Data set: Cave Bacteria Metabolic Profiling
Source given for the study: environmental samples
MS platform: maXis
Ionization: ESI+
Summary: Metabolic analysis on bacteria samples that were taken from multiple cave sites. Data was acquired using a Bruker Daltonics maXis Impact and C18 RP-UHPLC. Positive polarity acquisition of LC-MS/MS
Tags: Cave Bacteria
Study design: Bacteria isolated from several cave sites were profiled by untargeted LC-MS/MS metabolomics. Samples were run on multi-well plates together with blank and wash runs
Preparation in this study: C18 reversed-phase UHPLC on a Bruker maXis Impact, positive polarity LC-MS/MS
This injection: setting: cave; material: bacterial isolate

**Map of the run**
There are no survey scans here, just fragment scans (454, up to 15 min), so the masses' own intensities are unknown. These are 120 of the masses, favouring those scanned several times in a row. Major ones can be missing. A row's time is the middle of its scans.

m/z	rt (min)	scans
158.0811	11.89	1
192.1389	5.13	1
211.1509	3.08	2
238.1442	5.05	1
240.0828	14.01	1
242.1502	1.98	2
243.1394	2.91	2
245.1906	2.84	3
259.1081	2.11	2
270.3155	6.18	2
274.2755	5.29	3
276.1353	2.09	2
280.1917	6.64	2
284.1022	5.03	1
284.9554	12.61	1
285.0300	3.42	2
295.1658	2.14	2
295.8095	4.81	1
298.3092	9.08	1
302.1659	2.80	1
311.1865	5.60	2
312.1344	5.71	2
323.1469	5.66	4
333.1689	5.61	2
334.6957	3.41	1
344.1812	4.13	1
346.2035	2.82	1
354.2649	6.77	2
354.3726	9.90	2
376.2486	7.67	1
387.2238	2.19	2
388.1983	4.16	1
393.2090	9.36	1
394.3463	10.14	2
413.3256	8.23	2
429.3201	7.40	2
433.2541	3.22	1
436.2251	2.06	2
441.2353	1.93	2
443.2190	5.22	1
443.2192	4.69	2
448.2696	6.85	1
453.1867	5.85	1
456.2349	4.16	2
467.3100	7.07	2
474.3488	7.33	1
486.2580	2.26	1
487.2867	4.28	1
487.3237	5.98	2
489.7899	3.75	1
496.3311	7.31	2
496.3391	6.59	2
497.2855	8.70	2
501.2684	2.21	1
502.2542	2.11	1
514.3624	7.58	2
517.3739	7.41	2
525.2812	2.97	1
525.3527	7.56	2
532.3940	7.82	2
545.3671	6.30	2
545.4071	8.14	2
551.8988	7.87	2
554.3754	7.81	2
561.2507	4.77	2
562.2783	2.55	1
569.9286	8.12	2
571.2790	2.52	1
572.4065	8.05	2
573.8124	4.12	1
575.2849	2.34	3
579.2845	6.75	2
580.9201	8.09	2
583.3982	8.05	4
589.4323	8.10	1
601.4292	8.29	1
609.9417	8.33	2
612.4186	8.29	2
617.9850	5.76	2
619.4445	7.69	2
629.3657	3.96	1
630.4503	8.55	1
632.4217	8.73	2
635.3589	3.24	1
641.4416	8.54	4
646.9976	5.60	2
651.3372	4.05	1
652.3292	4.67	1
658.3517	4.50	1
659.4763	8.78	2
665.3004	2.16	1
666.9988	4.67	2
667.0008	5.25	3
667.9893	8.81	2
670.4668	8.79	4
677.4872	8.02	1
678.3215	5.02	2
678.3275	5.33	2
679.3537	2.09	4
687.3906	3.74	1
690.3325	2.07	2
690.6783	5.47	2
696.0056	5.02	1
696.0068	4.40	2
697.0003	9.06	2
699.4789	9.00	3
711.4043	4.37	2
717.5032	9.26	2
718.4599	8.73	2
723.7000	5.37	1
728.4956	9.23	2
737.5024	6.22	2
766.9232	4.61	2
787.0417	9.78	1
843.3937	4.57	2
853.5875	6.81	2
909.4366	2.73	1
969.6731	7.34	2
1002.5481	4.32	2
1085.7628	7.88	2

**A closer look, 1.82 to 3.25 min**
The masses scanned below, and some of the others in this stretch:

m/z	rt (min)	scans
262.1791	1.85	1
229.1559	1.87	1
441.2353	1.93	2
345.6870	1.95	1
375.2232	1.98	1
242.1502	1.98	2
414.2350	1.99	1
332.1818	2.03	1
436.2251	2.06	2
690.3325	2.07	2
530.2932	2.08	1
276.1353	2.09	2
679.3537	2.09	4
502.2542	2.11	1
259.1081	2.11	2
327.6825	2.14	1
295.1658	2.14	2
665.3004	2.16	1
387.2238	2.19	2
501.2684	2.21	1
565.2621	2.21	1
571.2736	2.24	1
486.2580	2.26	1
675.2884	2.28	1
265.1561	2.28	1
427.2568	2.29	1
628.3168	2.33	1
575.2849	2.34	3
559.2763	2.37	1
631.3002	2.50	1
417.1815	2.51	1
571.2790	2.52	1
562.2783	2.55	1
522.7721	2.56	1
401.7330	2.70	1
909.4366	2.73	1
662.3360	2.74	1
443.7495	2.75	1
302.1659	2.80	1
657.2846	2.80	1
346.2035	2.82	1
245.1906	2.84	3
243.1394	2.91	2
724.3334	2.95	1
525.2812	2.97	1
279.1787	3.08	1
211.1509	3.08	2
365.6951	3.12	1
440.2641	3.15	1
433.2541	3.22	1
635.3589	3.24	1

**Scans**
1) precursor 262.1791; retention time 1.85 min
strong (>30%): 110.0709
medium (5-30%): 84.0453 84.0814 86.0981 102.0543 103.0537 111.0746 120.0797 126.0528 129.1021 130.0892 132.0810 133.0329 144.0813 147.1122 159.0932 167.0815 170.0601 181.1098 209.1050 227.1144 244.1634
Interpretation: Likely formula C16H23NO2 ([M+H]+, ion C16H24NO2+). This scan alone may not settle the call.
Fragment ions: 144.0813 C10H10N+; 132.0810 C9H10N+; 120.0797 C8H10N+; 103.0537 C8H7+; 102.0543 C4H8NO2+; 86.0981 C5H12N+; 84.0814 C5H10N+; 84.0453 C4H6NO+

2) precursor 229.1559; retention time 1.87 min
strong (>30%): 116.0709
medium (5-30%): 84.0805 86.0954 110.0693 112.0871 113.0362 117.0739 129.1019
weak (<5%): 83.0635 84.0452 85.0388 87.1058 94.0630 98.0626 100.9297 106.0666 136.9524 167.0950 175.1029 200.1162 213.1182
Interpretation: Likely formula C11H20N2O3 ([M+H]+, ion C11H21N2O3+). Class: Carboxylic acids and derivatives.
Fragment ions: 129.1019 C6H13N2O+; 116.0709 C5H10NO2+; 113.0362 C4H5N2O2+; 86.0954 C5H12N+; 84.0805 C5H10N+

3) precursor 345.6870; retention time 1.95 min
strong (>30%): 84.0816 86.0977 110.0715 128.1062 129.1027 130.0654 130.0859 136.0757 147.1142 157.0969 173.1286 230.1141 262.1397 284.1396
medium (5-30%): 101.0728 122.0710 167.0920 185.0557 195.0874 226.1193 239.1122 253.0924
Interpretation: Small ions: 101.0728 C4H9N2O+, 86.0977 C5H12N+, 84.0816 C5H10N+. Commonly read as 86.0977 (leucine or isoleucine immonium), 84.0816 (lysine or pipecolate immonium), though other structures fit. Formula: undetermined. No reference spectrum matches.

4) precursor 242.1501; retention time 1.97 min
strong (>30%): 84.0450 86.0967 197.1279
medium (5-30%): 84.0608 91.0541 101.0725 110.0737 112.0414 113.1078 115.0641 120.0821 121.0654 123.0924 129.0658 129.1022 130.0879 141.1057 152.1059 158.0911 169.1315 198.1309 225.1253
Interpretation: Likely formula C11H19N3O3 ([M+H]+, ion C11H20N3O3+). Class: Carboxylic acids and derivatives.
Chance of each structure for C11H19N3O3 [M+H]+: CC(C)CC1NC(=O)C(CCC(N)=O)NC1=O (0.37); 3-(5-butan-2-yl-3,6-dioxopiperazin-2-yl)propanamide, CCC(C)C1NC(=O)C(CCC(N)=O)NC1=O (in silico) (0.03); other (0.60)
Fragment ions: 225.1253 C11H17N2O3+; 197.1279 C10H17N2O2+; 158.0911 C6H12N3O2+; 152.1059 C9H14NO+; 130.0879 C6H12NO2+; 129.1022 C6H13N2O+; 129.0658 C5H9N2O2+; 123.0924 C7H11N2+; 121.0654 C8H9O+; 120.0821 C8H10N+; 113.1078 C6H13N2+; 101.0725 C4H9N2O+; 91.0541 C7H7+; 86.0967 C5H12N+; 84.0450 C4H6NO+

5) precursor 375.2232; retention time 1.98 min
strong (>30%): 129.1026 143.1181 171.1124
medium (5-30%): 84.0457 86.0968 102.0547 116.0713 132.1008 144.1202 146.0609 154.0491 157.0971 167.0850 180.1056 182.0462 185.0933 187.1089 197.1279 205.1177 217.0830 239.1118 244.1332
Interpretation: Likely formula C16H30N4O6 ([M+H]+, ion C16H31N4O6+).
Fragment ions: 244.1332 C15H18NO2+; 217.0830 C8H13N2O5+; 205.1177 C8H17N2O4+; 197.1279 C10H17N2O2+; 187.1089 C8H15N2O3+; 185.0933 C8H13N2O3+; 182.0462 C8H8NO4+; 171.1124 C8H15N2O2+; 167.0850 C13H11+; 157.0971 C7H13N2O2+; 154.0491 C7H8NO3+; 146.0609 C9H8NO+; 143.1181 C7H15N2O+; 129.1026 C6H13N2O+; 116.0713 C5H10NO2+; 102.0547 C4H8NO2+; 86.0968 C5H12N+; 84.0457 C4H6NO+

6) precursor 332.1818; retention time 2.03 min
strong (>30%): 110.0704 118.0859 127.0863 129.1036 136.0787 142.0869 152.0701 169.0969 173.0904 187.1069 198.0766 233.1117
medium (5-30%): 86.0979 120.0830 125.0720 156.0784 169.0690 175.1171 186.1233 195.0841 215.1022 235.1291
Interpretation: Likely formula C14H25N3O6 ([M+H]+, ion C14H26N3O6+).
Chance of each structure for C14H25N3O6 [M+H]+: Asp-Val-Val, CC(C)C(NC(=O)C(NC(=O)C(N)CC(=O)O)C(C)C)C(=O)O (0.10); other (0.90)
Fragment ions: 235.1291 C9H19N2O5+; 233.1117 C9H17N2O5+; 215.1022 C9H15N2O4+; 198.0766 C9H12NO4+; 187.1069 C8H15N2O3+; 186.1233 C8H16N3O2+; 173.0904 C7H13N2O3+; 169.0969 C8H13N2O2+; 152.0701 C8H10NO2+; 142.0869 C7H12NO2+; 129.1036 C6H13N2O+; 127.0863 C6H11N2O+; 125.0720 C6H9N2O+; 118.0859 C5H12NO2+; 110.0704 C5H8N3+; 86.0979 C5H12N+

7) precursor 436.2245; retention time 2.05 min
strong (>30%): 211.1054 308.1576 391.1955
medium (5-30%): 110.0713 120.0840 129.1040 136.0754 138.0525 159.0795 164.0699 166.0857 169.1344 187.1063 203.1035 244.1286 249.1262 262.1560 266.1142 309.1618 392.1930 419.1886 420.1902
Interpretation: Small ions: 129.1040 C6H13N2O+. Formula: undetermined. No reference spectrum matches.

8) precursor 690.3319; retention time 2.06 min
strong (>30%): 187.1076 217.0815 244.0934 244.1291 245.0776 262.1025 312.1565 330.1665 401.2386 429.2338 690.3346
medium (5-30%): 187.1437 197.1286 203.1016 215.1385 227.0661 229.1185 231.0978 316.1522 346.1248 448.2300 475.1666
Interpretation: Likely formula C28H47N7O13 ([M+H]+, ion C28H48N7O13+).
Fragment ions: 690.3346 precursor; 215.1385 C10H19N2O3+; 203.1016 C8H15N2O4+; 197.1286 C10H17N2O2+; 187.1437 C9H19N2O2+; 187.1076 C8H15N2O3+

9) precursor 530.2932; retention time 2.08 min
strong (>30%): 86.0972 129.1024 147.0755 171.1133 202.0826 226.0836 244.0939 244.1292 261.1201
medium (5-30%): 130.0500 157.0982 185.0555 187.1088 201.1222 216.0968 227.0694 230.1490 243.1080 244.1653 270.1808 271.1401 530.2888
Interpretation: Likely formula C22H39N7O8 ([M+H]+, ion C22H40N7O8+). Class: Polypeptides.
Chance of each structure for C22H39N7O8 [M+H]+: CCC(C)C(N)C(=O)NCC(=O)NC(C(=O)NC(CC(N)=O)C(=O)NC(CCC(N)=O)C(=O)O)C(C)C (0.13); CC(C)CC(N)C(=O)NCC(=O)NC(C(=O)NC(CC(N)=O)C(=O)NC(CCC(N)=O)C(=O)O)C(C)C (in silico) (0.03); other (0.84)
Fragment ions: 530.2888 precursor; 270.1808 C13H24N3O3+; 261.1201 C9H17N4O5+; 244.1653 C11H22N3O3+; 230.1490 C10H20N3O3+; 187.1088 C8H15N2O3+; 171.1133 C8H15N2O2+; 157.0982 C7H13N2O2+; 147.0755 C5H11N2O3+; 130.0500 C5H8NO3+; 129.1024 C6H13N2O+; 86.0972 C5H12N+

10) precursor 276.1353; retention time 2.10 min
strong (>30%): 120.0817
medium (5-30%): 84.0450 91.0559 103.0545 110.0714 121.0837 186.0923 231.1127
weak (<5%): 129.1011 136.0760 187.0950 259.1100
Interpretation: [M+H]+ of C14H17N3O3; a weak lead is Cyclo(S-Phe-S-Gln), NC(=O)CCC1NC(=O)C(Cc2ccccc2)NC1=O or something close to it. Class: Carboxylic acids and derivatives.
Fragment ions: 231.1127 C13H15N2O2+; 186.0923 C12H12NO+; 136.0760 C8H10NO+; 120.0817 C8H10N+; 110.0714 C5H8N3+; 103.0545 C8H7+; 91.0559 C7H7+; 84.0450 C4H6NO+

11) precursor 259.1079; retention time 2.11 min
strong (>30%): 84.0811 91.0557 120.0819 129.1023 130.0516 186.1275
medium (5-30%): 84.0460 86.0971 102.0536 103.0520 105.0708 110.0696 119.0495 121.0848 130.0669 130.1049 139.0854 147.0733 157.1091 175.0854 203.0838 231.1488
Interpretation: Comes out with scan 10, and together they fit one molecule, C14H17N3O3, as [M+H]+ there and [M+H-NH3]+ here. That would make the ion C14H15N2O3+.
Fragment ions: 203.0838 C11H11N2O2+; 175.0854 C10H11N2O+; 139.0854 C7H11N2O+; 130.0669 C9H8N+; 130.0516 C5H8NO3+; 120.0819 C8H10N+; 119.0495 C8H7O+; 105.0708 C8H9+; 103.0520 C3H7N2O2+; 102.0536 C4H8NO2+; 91.0557 C7H7+; 84.0811 C5H10N+; 84.0460 C4H6NO+

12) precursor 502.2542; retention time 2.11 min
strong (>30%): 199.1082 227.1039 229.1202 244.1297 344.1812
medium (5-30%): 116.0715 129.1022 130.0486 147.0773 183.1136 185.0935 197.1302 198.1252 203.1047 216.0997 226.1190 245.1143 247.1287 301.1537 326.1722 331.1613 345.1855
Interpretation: Likely formula C21H35N5O9 ([M+H]+, ion C21H36N5O9+).
Chance of each structure for C21H35N5O9 [M+H]+: CC(N)C(=O)NC(CO)C(=O)N1CCCC1C(=O)NC(CCC(=O)O)C(=O)NC(C(=O)O)C(C)C (in silico) (0.10); other (0.90)
Fragment ions: 331.1613 C13H23N4O6+; 301.1537 C12H21N4O5+; 247.1287 C10H19N2O5+; 245.1143 C10H17N2O5+; 244.1297 C10H18N3O4+; 227.1039 C10H15N2O4+; 226.1190 C10H16N3O3+; 199.1082 C9H15N2O3+; 197.1302 C10H17N2O2+; 185.0935 C8H13N2O3+; 183.1136 C9H15N2O2+; 147.0773 C5H11N2O3+; 129.1022 C6H13N2O+; 116.0715 C5H10NO2+

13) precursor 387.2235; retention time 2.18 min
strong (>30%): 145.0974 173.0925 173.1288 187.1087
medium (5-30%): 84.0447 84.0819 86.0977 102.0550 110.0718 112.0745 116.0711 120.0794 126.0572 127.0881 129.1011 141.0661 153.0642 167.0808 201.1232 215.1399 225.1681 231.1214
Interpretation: Likely formula C17H30N4O6 ([M+H]+, ion C17H31N4O6+).
Fragment ions: 231.1214 C11H19O5+; 215.1399 C10H19N2O3+; 201.1232 C9H17N2O3+; 187.1087 C8H15N2O3+; 173.1288 C8H17N2O2+; 173.0925 C7H13N2O3+; 167.0808 C8H11N2O2+; 153.0642 C7H9N2O2+; 145.0974 C6H13N2O2+; 141.0661 C6H9N2O2+; 129.1011 C6H13N2O+; 127.0881 C6H11N2O+; 120.0794 C8H10N+; 116.0711 C5H10NO2+; 110.0718 C5H8N3+; 102.0550 C4H8NO2+; 86.0977 C5H12N+; 84.0819 C5H10N+; 84.0447 C4H6NO+

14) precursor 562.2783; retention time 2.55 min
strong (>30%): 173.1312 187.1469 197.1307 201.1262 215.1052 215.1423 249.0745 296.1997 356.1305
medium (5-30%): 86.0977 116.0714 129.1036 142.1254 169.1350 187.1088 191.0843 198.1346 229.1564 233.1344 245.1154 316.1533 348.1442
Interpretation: Likely formula C23H39N5O11 ([M+H]+, ion C23H40N5O11+). This scan alone may not settle the call.
Fragment ions: 348.1442 C13H22N3O8+; 316.1533 C13H22N3O6+; 233.1344 C18H17+; 215.1423 C15H19O+; 191.0843 C15H11+; 187.1469 C14H19+; 187.1088 C8H15N2O3+; 173.1312 C13H17+; 169.1350 C9H17N2O+; 129.1036 C6H13N2O+; 116.0714 C5H10NO2+; 86.0977 C5H12N+

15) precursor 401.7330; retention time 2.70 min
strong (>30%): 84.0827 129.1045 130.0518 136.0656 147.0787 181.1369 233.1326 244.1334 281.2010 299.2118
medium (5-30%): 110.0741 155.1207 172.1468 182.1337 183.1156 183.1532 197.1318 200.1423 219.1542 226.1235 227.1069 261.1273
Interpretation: Small ions: 84.0827 C5H10N+. Commonly read as 84.0827 (lysine or pipecolate immonium), though other structures fit. Formula: undetermined. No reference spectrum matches.

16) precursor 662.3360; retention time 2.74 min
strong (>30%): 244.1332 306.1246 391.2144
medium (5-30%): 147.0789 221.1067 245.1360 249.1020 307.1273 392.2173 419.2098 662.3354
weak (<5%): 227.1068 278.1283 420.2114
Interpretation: Formula candidates: C31H52NO14+ 0.52; C38H48NO9+ 0.34. Assuming C31H52NO14+: assigned product ions: 419.2098 C16H35O12+, 391.2144 C22H31O6+, 244.1332 C15H18NO2+, 227.1068 C15H15O2+, 147.0789 C10H11O+. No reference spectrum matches.

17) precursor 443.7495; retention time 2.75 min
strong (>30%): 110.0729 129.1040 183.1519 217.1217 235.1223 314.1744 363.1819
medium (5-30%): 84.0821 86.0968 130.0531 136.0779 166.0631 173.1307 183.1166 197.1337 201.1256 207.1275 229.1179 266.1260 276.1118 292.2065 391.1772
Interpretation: Small ions: 129.1040 C6H13N2O+, 86.0968 C5H12N+, 84.0821 C5H10N+. Commonly read as 86.0968 (leucine or isoleucine immonium), 84.0821 (lysine or pipecolate immonium), though other structures fit. Formula: undetermined. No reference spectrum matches.

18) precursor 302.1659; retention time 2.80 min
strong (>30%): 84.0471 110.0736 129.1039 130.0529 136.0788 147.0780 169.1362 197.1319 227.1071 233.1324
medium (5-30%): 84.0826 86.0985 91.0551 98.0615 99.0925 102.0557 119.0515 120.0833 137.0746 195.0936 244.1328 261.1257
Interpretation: Small ions: 129.1039 C6H13N2O+, 102.0557 C4H8NO2+, 99.0925 C5H11N2+, 84.0826 C5H10N+. Commonly read as 84.0826 (lysine or pipecolate immonium), though other structures fit. Formula: undetermined. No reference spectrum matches.

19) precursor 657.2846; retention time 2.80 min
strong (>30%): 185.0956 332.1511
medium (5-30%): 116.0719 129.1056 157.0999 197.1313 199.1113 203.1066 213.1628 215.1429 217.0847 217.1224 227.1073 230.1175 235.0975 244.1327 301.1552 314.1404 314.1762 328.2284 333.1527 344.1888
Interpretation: Likely formula C29H42N6O10 ([M+Na]+, ion C29H42N6NaO10+). Another ion of the same compound would help confirm this.
Fragment ions: 116.0719 C5H10NO2+

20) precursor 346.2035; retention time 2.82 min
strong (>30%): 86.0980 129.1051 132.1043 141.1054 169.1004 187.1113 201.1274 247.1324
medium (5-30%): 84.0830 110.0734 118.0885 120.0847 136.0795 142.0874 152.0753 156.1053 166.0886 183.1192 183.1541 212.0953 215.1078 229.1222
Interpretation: Small ions: 86.0980 C5H12N+. Commonly read as 86.0980 (leucine or isoleucine immonium), though other structures fit. Formula: undetermined. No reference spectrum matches.

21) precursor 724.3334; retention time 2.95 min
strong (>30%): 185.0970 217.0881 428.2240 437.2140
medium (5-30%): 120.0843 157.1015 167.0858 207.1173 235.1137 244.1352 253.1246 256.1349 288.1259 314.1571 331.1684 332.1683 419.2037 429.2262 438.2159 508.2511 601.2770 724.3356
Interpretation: Formula candidates: C39H50NO12+ 0.13. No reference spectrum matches.

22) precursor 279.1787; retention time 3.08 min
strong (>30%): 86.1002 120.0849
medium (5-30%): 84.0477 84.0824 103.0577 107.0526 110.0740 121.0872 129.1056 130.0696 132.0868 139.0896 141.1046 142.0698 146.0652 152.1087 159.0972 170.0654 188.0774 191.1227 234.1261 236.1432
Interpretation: Small ions: 152.1087 C9H14NO+, 84.0824 C5H10N+. Formula: undetermined. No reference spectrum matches.

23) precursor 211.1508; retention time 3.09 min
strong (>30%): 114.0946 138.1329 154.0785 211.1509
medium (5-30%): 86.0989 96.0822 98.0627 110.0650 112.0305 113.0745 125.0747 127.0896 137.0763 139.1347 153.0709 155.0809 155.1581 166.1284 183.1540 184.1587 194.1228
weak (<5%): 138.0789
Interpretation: Precursor loses NH3 to 194.1228, CH3NO to 166.1284. Formula: undetermined. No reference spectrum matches.

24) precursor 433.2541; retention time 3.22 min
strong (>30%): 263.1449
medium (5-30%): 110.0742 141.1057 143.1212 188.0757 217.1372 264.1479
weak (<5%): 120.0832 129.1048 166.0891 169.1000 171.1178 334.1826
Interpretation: Best ion formula, uncertain: C20H37N2O8+. Another ion of the same compound would help confirm this.

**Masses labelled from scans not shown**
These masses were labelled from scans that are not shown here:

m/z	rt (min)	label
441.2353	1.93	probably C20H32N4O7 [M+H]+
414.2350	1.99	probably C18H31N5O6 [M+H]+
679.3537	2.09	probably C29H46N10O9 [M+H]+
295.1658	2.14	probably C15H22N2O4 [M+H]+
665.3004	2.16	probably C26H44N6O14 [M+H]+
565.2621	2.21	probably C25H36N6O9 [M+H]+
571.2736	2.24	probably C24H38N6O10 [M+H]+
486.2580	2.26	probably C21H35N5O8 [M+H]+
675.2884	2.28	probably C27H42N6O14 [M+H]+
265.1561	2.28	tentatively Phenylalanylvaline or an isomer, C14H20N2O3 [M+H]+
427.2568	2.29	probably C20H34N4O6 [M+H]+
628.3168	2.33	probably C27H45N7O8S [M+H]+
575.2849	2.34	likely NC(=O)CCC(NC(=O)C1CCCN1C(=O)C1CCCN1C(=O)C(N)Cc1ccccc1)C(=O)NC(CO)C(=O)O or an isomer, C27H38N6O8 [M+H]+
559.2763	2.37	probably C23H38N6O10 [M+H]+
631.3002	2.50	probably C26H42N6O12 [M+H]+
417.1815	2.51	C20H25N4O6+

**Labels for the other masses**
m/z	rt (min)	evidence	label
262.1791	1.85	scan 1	probably C16H23NO2 [M+H]+
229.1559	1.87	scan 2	probably C11H20N2O3 [M+H]+
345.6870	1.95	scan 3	unassigned
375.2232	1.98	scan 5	probably C16H30N4O6 [M+H]+
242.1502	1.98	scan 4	probably C11H19N3O3 [M+H]+
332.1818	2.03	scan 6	probably C14H25N3O6 [M+H]+
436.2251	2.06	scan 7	unassigned
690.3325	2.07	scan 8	probably C28H47N7O13 [M+H]+
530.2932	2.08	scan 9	probably C22H39N7O8 [M+H]+
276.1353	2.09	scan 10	tentatively Cyclo(S-Phe-S-Gln) or an isomer, C14H17N3O3 [M+H]+
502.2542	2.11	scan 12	probably C21H35N5O9 [M+H]+
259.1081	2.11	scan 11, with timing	probably [M+H-NH3]+ of the molecule that gives 276.1353 (tentatively Cyclo(S-Phe-S-Gln) or an isomer)
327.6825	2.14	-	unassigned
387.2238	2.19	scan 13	probably C17H30N4O6 [M+H]+
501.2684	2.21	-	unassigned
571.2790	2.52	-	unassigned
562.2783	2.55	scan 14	probably C23H39N5O11 [M+H]+
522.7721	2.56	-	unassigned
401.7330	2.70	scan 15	unassigned
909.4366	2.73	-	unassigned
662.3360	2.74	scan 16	unassigned
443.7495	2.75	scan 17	unassigned
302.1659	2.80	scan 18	unassigned
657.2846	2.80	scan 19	probably C29H42N6O10 [M+Na]+
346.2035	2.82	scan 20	unassigned
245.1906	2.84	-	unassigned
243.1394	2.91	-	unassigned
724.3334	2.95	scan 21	unassigned
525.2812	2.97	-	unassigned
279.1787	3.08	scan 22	unassigned
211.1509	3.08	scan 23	unassigned
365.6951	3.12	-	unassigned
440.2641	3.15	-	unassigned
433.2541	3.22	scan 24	tentatively C20H37N2O8+
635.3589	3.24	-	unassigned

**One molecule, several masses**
- At 2.09 min, 2 masses probably come from one molecule, tentatively Cyclo(S-Phe-S-Gln) or an isomer (C14H17N3O3): 276.1353 [M+H]+ and 259.1081 [M+H-NH3]+.